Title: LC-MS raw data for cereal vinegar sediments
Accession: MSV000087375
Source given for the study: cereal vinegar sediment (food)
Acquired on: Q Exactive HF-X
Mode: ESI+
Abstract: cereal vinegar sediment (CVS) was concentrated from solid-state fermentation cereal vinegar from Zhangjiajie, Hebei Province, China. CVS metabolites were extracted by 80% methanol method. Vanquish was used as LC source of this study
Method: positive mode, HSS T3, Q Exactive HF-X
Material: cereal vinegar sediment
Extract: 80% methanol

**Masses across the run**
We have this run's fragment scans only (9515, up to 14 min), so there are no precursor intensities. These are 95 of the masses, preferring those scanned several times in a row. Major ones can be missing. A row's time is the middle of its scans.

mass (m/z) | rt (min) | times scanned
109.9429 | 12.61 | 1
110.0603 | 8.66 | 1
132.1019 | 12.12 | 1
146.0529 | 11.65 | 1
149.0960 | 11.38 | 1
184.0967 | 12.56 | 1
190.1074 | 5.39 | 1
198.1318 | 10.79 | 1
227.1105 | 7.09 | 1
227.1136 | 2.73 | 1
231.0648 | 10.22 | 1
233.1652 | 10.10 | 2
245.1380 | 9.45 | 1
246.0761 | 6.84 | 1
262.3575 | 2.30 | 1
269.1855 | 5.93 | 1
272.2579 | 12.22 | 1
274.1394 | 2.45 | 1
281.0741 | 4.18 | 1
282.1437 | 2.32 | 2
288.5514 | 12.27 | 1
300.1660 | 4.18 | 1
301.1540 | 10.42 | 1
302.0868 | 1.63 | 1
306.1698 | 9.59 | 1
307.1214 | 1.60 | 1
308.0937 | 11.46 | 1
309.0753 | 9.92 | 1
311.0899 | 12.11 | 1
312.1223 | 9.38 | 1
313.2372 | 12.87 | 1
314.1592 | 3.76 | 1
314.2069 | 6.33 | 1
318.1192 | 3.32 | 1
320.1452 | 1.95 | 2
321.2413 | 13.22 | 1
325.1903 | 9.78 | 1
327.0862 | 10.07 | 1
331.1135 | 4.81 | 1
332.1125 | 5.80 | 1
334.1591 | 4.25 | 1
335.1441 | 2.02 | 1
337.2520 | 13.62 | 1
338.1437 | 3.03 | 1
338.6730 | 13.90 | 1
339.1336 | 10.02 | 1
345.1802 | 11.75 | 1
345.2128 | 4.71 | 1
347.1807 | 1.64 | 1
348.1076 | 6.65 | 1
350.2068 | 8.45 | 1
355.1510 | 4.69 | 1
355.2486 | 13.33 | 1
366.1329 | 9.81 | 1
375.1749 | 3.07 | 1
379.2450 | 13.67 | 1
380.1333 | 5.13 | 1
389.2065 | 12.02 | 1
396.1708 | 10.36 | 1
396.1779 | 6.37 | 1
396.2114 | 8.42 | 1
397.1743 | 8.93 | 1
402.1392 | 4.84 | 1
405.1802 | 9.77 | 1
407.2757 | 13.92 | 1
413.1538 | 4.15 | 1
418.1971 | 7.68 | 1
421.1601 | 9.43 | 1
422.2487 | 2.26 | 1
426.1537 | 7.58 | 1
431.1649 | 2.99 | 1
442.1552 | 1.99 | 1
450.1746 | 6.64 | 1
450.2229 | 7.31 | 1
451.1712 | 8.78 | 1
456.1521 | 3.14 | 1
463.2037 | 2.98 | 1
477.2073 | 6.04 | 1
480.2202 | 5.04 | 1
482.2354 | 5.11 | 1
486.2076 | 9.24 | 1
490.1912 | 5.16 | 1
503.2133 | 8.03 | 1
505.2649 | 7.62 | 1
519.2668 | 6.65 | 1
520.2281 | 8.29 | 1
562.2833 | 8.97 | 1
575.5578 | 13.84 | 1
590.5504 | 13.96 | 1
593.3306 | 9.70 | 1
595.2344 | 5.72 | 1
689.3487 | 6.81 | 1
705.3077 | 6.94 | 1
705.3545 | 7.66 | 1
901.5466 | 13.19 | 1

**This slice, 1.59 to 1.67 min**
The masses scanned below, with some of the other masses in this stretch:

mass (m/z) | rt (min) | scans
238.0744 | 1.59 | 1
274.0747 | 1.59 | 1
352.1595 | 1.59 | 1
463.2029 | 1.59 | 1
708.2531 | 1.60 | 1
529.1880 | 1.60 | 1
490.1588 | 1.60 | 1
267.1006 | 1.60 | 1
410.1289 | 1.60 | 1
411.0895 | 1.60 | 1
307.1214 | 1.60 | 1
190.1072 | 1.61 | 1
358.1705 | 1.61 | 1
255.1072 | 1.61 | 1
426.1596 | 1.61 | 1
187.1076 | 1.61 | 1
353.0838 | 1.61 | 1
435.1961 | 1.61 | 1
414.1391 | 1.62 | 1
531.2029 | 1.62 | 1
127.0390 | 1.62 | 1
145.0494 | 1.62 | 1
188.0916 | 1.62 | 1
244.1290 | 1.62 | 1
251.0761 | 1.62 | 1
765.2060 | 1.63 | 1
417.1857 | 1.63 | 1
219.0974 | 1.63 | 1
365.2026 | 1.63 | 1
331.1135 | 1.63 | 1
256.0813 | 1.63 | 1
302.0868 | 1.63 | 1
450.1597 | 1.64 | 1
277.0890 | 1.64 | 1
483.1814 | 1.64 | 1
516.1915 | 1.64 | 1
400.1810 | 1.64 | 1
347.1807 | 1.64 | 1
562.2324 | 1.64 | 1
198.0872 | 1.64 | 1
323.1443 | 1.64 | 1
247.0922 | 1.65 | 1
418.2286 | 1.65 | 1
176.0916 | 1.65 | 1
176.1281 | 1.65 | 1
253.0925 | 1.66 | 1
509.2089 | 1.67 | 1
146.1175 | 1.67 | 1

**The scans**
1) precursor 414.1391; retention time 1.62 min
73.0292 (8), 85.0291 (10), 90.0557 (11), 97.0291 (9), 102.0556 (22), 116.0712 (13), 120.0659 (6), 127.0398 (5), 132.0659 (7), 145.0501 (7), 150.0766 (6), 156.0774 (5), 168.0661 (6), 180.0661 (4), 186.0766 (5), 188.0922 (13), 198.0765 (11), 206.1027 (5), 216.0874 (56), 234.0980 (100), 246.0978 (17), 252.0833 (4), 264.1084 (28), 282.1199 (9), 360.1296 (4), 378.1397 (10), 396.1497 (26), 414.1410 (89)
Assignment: Ranked ion formulas (unconfirmed): C18H24NO10+, score 0.89. If C18H24NO10+: fragments: 360.1296 C15H22NO9+, 282.1199 C10H20NO8+, 264.1084 C10H18NO7+, 246.0978 C10H16NO6+, 234.0980 C9H16NO6+, 216.0874 C9H14NO5+, 206.1027 C8H16NO5+, 198.0765 C9H12NO4+, 188.0922 C8H14NO4+, 186.0766 C8H12NO4+, 180.0661 C9H10NO3+, 168.0661 C8H10NO3+, 150.0766 C5H12NO4+, 145.0501 C6H9O4+, 127.0398 C6H7O3+, 97.0291 C5H5O2+, 85.0291 C4H5O2+, 73.0292 C3H5O2+. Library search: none.

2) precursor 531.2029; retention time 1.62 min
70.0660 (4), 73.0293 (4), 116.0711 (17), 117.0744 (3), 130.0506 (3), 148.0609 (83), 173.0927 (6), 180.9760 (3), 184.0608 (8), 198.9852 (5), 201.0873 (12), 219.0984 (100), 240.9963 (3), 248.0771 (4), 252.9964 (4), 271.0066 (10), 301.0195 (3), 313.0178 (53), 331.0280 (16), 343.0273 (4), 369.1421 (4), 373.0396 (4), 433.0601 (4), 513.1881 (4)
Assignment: Tentative composition C19H35N2O15+.
Peak assignments:
- 369.1421 C14H25O11+ loss of C5H10N2O4
- 343.0273 C8H11N2O13+ loss of C11H24O2
- 331.0280 C7H11N2O13+
- 271.0066 C5H7N2O11+
- 219.0984 C8H15N2O5+
- 201.0873 C8H13N2O4+
- 184.0608 C8H10NO4+
- 173.0927 C7H13N2O3+
- 148.0609 C5H10NO4+
- 116.0711 C5H10NO2+
- 70.0660 C4H8N+

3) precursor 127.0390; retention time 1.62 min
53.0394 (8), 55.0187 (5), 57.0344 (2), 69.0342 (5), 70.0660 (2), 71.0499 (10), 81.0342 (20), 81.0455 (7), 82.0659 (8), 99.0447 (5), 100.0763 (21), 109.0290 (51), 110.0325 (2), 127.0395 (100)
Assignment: The ion is C6H7O3+.
Peak assignments:
- 127.0395 C6H7O3+ precursor
- 109.0290 C6H5O2+ loss of H2O
- 99.0447 C5H7O2+ loss of CO
- 81.0342 C5H5O+ loss of CH2O2
- 71.0499 C4H7O+ loss of C2O2
- 69.0342 C4H5O+ loss of C2H2O2
- 55.0187 C3H3O+ loss of C3H4O2
- 53.0394 C4H5+ loss of C2H2O3

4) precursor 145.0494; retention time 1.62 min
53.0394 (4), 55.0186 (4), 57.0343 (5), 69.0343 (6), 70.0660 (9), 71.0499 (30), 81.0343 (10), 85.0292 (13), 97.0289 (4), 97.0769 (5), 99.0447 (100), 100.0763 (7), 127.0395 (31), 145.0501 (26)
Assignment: The ion is C6H9O4+.
Peak assignments:
- 145.0501 C6H9O4+ precursor
- 127.0395 C6H7O3+ loss of H2O
- 99.0447 C5H7O2+ loss of CH2O2
- 85.0292 C4H5O2+ loss of C2H4O2
- 81.0343 C5H5O+ loss of CH2O2 + H2O
- 71.0499 C4H7O+ loss of C2H2O3
- 69.0343 C4H5O+ loss of C2H4O3
- 57.0343 C3H5O+ loss of C3H4O3
- 55.0186 C3H3O+ loss of C3H6O3
- 53.0394 C4H5+ loss of C2H4O4

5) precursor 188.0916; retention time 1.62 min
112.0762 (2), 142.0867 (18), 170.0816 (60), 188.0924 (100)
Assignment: The ion is C8H14NO4+.
Peak assignments:
- 188.0924 C8H14NO4+ precursor
- 170.0816 C8H12NO3+ loss of H2O
- 142.0867 C7H12NO2+ loss of CH2O2

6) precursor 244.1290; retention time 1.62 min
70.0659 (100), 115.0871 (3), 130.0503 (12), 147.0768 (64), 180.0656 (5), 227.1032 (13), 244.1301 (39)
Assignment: Likely Pro-Gln, NC(=O)CCC(NC(=O)C1CCCN1)C(=O)O or a close isomer (C10H17N3O4, [M+H]+). Class: Carboxylic acids and derivatives.
Peak assignments:
- 244.1301 C10H18N3O4+ precursor
- 227.1032 C10H15N2O4+ loss of NH3
- 180.0656 C9H10NO3+
- 147.0768 C5H11N2O3+ loss of C5H7NO
- 130.0503 C5H8NO3+ loss of C5H10N2O
- 70.0659 C4H8N+ loss of C6H10N2O4

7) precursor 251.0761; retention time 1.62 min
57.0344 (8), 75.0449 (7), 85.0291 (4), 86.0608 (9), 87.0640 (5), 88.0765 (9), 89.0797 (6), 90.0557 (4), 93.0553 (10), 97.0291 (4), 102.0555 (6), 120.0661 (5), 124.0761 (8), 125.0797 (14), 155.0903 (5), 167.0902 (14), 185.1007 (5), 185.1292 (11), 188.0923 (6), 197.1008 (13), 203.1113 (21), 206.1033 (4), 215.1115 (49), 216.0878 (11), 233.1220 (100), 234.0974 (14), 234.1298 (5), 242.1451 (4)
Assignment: Fragments with one fitting formula: 124.0761 C7H10NO+, 102.0555 C4H8NO2+, 93.0553 C3H9O3+, 88.0765 C4H10NO+, 86.0608 C4H8NO+, 75.0449 C3H7O2+, 57.0344 C3H5O+. Formula: undetermined. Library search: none.

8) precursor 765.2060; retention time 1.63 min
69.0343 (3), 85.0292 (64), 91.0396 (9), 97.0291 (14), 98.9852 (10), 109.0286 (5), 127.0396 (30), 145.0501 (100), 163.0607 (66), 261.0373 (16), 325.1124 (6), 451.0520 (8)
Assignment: Fragments with one fitting formula: 145.0501 C6H9O4+, 127.0396 C6H7O3+, 97.0291 C5H5O2+, 91.0396 C3H7O3+, 85.0292 C4H5O2+. Formula: undetermined. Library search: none.

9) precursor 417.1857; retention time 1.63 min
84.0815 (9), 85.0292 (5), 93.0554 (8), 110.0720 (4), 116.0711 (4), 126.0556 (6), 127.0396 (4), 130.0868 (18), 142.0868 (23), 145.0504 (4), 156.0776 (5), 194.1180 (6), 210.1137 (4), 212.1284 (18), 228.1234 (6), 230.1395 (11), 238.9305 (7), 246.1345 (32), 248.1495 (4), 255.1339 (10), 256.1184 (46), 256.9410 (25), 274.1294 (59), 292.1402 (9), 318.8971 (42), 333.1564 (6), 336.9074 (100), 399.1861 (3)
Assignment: Mass differences fit C6H10O5 to 255.1339. Fragments with one fitting formula: 142.0868 C7H12NO2+, 130.0868 C6H12NO2+, 126.0556 C6H8NO2+, 93.0554 C3H9O3+, 85.0292 C4H5O2+, 84.0815 C5H10N+. Formula: undetermined. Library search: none.

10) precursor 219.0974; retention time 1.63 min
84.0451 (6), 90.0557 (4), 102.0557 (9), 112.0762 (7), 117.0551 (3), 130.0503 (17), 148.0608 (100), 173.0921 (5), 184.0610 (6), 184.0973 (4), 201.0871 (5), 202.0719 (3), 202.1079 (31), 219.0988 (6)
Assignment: C8H15N2O5+; most likely C8H14N2O5 as [M+H]+. No structure assigned.
Possible structures for C8H14N2O5 [M+H]+ (probability):
- Alanine glutamate, CC(N)C(=O)NC(CCC(=O)O)C(=O)O, p=0.11
- other, p=0.89
Peak assignments:
- 219.0988 C8H15N2O5+ precursor
- 201.0871 C8H13N2O4+ loss of H2O
- 184.0610 C8H10NO4+ loss of H2O + NH3
- 173.0921 C7H13N2O3+ loss of CH2O2
- 148.0608 C5H10NO4+ loss of C3H5NO
- 130.0503 C5H8NO3+ loss of C3H7NO2
- 112.0762 C6H10NO+ loss of C2H5NO4
- 102.0557 C4H8NO2+ loss of C4H7NO3
- 90.0557 C3H8NO2+ loss of C5H7NO3
- 84.0451 C4H6NO+ loss of C4H9NO4

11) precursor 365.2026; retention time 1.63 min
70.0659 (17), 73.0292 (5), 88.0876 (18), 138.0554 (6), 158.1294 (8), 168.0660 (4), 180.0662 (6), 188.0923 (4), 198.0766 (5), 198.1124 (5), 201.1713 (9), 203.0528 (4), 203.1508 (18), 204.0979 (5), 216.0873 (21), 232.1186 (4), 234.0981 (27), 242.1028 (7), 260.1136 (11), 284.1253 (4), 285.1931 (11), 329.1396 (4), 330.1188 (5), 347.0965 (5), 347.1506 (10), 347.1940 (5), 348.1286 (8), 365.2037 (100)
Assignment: Mass differences fit H2O to 347.1940, C6H10O5 to 203.1508. Fragments with one fitting formula: 158.1294 C7H16N3O+, 138.0554 C7H8NO2+, 88.0876 C3H10N3+, 73.0292 C3H5O2+, 70.0659 C4H8N+. Formula: undetermined. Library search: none.

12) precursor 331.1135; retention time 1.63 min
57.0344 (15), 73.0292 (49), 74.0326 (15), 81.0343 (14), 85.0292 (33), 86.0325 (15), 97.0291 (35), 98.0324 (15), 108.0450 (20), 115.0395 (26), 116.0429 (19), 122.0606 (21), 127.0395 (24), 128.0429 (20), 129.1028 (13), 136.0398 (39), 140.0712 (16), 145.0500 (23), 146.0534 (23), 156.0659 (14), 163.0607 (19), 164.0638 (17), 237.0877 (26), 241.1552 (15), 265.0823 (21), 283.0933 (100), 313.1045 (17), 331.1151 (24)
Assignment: Tentative composition C13H19N2O8+. This ion alone may not settle the call.
Peak assignments:
- 331.1151 C13H19N2O8+ precursor
- 313.1045 C13H17N2O7+ loss of H2O
- 283.0933 C12H15N2O6+ loss of CH4O2
- 265.0823 C12H13N2O5+
- 237.0877 C11H13N2O4+ loss of C2H6O4
- 163.0607 C6H11O5+ loss of C7H8N2O3
- 156.0659 C7H10NO3+ loss of C6H9NO5
- 145.0500 C6H9O4+ loss of C7H10N2O4
- 140.0712 C7H10NO2+ loss of C6H9NO6
- 136.0398 C7H6NO2+ loss of C6H13NO6
- 129.1028 C6H13N2O+
- 127.0395 C6H7O3+
- 122.0606 C7H8NO+
- 115.0395 C5H7O3+
- 108.0450 C6H6NO+
- 97.0291 C5H5O2+
- 85.0292 C4H5O2+
- 81.0343 C5H5O+
- 73.0292 C3H5O2+
- 57.0344 C3H5O+

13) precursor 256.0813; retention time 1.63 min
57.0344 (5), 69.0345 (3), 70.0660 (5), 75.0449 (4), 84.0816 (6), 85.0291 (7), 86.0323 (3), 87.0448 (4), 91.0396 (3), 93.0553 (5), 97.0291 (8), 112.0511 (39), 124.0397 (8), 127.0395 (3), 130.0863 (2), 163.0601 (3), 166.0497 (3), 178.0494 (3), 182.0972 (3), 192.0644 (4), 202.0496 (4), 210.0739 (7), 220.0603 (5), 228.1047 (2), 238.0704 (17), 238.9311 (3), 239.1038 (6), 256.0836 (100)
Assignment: Tentative composition C11H14NO6+.

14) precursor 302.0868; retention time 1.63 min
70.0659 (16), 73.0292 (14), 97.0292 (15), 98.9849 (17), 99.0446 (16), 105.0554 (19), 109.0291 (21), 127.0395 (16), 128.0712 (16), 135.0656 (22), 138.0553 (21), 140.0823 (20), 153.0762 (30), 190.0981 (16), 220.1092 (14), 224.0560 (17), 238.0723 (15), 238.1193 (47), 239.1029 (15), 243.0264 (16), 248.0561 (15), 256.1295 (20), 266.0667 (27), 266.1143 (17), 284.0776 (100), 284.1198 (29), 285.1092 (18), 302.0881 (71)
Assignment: C12H16NO8+; most likely C12H15NO8 as [M+H]+. No structure assigned.
Peak assignments:
- 302.0881 C12H16NO8+ precursor
- 284.0776 C12H14NO7+ loss of H2O
- 266.0667 C12H12NO6+ loss of 2 H2O
- 248.0561 C12H10NO5+ loss of 3 H2O
- 238.0723 C11H12NO5+ loss of CH2O2 + H2O
- 224.0560 C10H10NO5+ loss of C2H6O3
- 138.0553 C7H8NO2+ loss of C5H8O6
- 135.0656 C5H11O4+ loss of C7H5NO4
- 128.0712 C6H10NO2+ loss of C6H6O6
- 127.0395 C6H7O3+ loss of C6H9NO5
- 109.0291 C6H5O2+ loss of C6H11NO6
- 105.0554 C4H9O3+ loss of C8H7NO5
- 99.0446 C5H7O2+
- 97.0292 C5H5O2+
- 73.0292 C3H5O2+
- 70.0659 C4H8N+

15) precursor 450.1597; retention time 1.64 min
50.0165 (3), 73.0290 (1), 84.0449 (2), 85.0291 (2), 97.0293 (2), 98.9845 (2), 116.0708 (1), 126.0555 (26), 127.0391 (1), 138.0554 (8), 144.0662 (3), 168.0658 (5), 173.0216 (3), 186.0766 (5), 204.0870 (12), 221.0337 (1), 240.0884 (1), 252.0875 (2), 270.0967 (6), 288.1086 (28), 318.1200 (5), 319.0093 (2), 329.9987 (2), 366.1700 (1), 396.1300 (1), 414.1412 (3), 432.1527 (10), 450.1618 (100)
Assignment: Tentative composition C18H28NO12+. This ion alone may not settle the call.
Peak assignments:
- 450.1618 C18H28NO12+ precursor
- 432.1527 C18H26NO11+ loss of H2O
- 414.1412 C18H24NO10+ loss of 2 H2O
- 396.1300 C18H22NO9+ loss of 3 H2O
- 318.1200 C13H20NO8+ loss of C5H8O4
- 288.1086 C12H18NO7+ loss of C6H10O5
- 252.0875 C12H14NO5+ loss of C6H14O7
- 240.0884 C11H14NO5+
- 204.0870 C8H14NO5+
- 186.0766 C8H12NO4+
- 168.0658 C8H10NO3+
- 144.0662 C6H10NO3+
- 138.0554 C7H8NO2+
- 127.0391 C6H7O3+
- 126.0555 C6H8NO2+
- 116.0708 C5H10NO2+
- 97.0293 C5H5O2+
- 85.0291 C4H5O2+
- 84.0449 C4H6NO+
- 73.0290 C3H5O2+

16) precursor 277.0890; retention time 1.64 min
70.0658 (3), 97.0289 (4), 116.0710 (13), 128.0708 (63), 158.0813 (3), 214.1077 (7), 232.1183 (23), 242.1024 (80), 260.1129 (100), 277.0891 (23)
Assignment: The ion is C9H18NaO8+. This ion alone may not settle the call. Much of the strong signal is not assigned to this ion.

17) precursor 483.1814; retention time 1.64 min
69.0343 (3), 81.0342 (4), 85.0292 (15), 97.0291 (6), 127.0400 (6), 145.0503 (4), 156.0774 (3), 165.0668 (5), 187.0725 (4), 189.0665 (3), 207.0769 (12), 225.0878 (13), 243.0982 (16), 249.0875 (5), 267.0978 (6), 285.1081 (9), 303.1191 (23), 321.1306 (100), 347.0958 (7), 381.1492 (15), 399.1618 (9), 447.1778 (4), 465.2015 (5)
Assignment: C18H31N2O13+; most likely C18H30N2O13 as [M+H]+. No structure assigned.
Peak assignments:
- 399.1618 C14H27N2O11+ loss of C4H4O2
- 347.0958 C9H19N2O12+ loss of C9H12O
- 321.1306 C12H21N2O8+ loss of C6H10O5
- 303.1191 C12H19N2O7+ loss of C6H12O6
- 249.0875 C12H13N2O4+
- 243.0982 C10H15N2O5+
- 225.0878 C10H13N2O4+
- 207.0769 C10H11N2O3+
- 165.0668 C8H9N2O2+
- 127.0400 C6H7O3+
- 97.0291 C5H5O2+
- 85.0292 C4H5O2+

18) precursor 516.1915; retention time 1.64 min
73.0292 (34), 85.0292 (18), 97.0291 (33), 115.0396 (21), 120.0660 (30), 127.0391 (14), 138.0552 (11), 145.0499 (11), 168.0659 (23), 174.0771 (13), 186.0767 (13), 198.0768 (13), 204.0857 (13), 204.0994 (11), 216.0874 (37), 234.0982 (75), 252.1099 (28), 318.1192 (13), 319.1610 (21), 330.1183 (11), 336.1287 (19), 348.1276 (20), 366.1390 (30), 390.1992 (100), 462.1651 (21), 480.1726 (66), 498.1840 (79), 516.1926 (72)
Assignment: C19H34NO15+; most likely C19H33NO15 as [M+H]+. No structure assigned.
Peak assignments:
- 516.1926 C19H34NO15+ precursor
- 498.1840 C19H32NO14+ loss of H2O
- 480.1726 C19H30NO13+ loss of 2 H2O
- 318.1192 C13H20NO8+ loss of C6H14O7
- 252.1099 C9H18NO7+
- 234.0982 C9H16NO6+
- 216.0874 C9H14NO5+
- 198.0768 C9H12NO4+
- 186.0767 C8H12NO4+
- 174.0771 C7H12NO4+
- 168.0659 C8H10NO3+
- 145.0499 C6H9O4+
- 138.0552 C7H8NO2+
- 127.0391 C6H7O3+
- 120.0660 C4H10NO3+
- 115.0396 C5H7O3+
- 97.0291 C5H5O2+
- 85.0292 C4H5O2+
- 73.0292 C3H5O2+

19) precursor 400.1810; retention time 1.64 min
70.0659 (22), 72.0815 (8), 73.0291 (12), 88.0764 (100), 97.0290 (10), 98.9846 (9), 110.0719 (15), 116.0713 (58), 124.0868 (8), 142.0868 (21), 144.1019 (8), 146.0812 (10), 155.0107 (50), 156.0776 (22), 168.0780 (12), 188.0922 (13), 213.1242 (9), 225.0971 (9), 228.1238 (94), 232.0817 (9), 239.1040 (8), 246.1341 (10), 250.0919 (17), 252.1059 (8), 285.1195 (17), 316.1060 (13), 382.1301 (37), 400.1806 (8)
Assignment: Tentative composition C15H30NO11+.
Peak assignments:
- 400.1806 C15H30NO11+ precursor
- 285.1195 C10H21O9+ loss of C5H9NO2
- 246.1341 C11H20NO5+ loss of C4H10O6
- 225.0971 C8H17O7+ loss of C7H13NO4
- 188.0922 C8H14NO4+
- 168.0780 C9H12O3+•
- 146.0812 C6H12NO3+
- 144.1019 C7H14NO2+
- 142.0868 C7H12NO2+
- 116.0713 C5H10NO2+
- 97.0290 C5H5O2+
- 88.0764 C4H10NO+
- 73.0291 C3H5O2+
- 72.0815 C4H10N+
- 70.0659 C4H8N+

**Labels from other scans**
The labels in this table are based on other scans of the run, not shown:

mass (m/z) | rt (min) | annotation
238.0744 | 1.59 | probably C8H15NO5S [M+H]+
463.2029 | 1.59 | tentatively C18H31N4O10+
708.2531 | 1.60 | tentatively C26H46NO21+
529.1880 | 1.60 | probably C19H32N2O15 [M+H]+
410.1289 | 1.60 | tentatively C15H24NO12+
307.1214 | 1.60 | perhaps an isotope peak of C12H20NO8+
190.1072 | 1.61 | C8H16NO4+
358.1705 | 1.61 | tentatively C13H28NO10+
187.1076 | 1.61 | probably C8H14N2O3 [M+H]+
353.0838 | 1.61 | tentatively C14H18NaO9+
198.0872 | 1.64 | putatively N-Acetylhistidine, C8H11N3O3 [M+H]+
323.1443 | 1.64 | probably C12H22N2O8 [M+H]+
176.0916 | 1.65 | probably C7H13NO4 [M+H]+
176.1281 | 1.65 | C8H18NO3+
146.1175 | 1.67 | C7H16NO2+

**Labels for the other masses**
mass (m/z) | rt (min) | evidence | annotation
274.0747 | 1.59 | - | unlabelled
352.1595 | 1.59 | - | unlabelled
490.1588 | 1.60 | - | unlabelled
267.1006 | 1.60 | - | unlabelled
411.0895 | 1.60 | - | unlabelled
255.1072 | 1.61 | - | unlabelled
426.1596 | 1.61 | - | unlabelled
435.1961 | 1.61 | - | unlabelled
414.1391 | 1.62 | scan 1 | unlabelled
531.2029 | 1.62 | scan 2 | tentatively C19H35N2O15+
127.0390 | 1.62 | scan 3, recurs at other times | C6H7O3+ (perhaps background, or a peak's tail)
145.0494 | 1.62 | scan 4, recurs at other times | C6H9O4+ (perhaps background, or a peak's tail)
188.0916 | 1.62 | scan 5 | C8H14NO4+
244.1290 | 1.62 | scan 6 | likely Pro-Gln or an isomer, C10H17N3O4 [M+H]+
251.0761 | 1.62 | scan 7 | unlabelled
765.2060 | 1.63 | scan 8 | unlabelled
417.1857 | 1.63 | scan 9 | unlabelled
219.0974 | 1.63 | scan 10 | probably C8H14N2O5 [M+H]+
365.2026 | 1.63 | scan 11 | unlabelled
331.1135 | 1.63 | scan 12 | tentatively C13H19N2O8+
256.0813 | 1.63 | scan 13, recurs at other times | tentatively C11H14NO6+ (perhaps background, or a peak's tail)
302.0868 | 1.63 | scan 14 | probably C12H15NO8 [M+H]+
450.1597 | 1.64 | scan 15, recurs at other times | tentatively C18H28NO12+ (perhaps background, or a peak's tail)
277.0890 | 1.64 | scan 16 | probably C9H18NaO8+ (the spectrum may be mixed)
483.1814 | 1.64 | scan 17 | probably C18H30N2O13 [M+H]+
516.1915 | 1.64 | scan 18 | probably C19H33NO15 [M+H]+
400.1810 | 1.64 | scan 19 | tentatively C15H30NO11+
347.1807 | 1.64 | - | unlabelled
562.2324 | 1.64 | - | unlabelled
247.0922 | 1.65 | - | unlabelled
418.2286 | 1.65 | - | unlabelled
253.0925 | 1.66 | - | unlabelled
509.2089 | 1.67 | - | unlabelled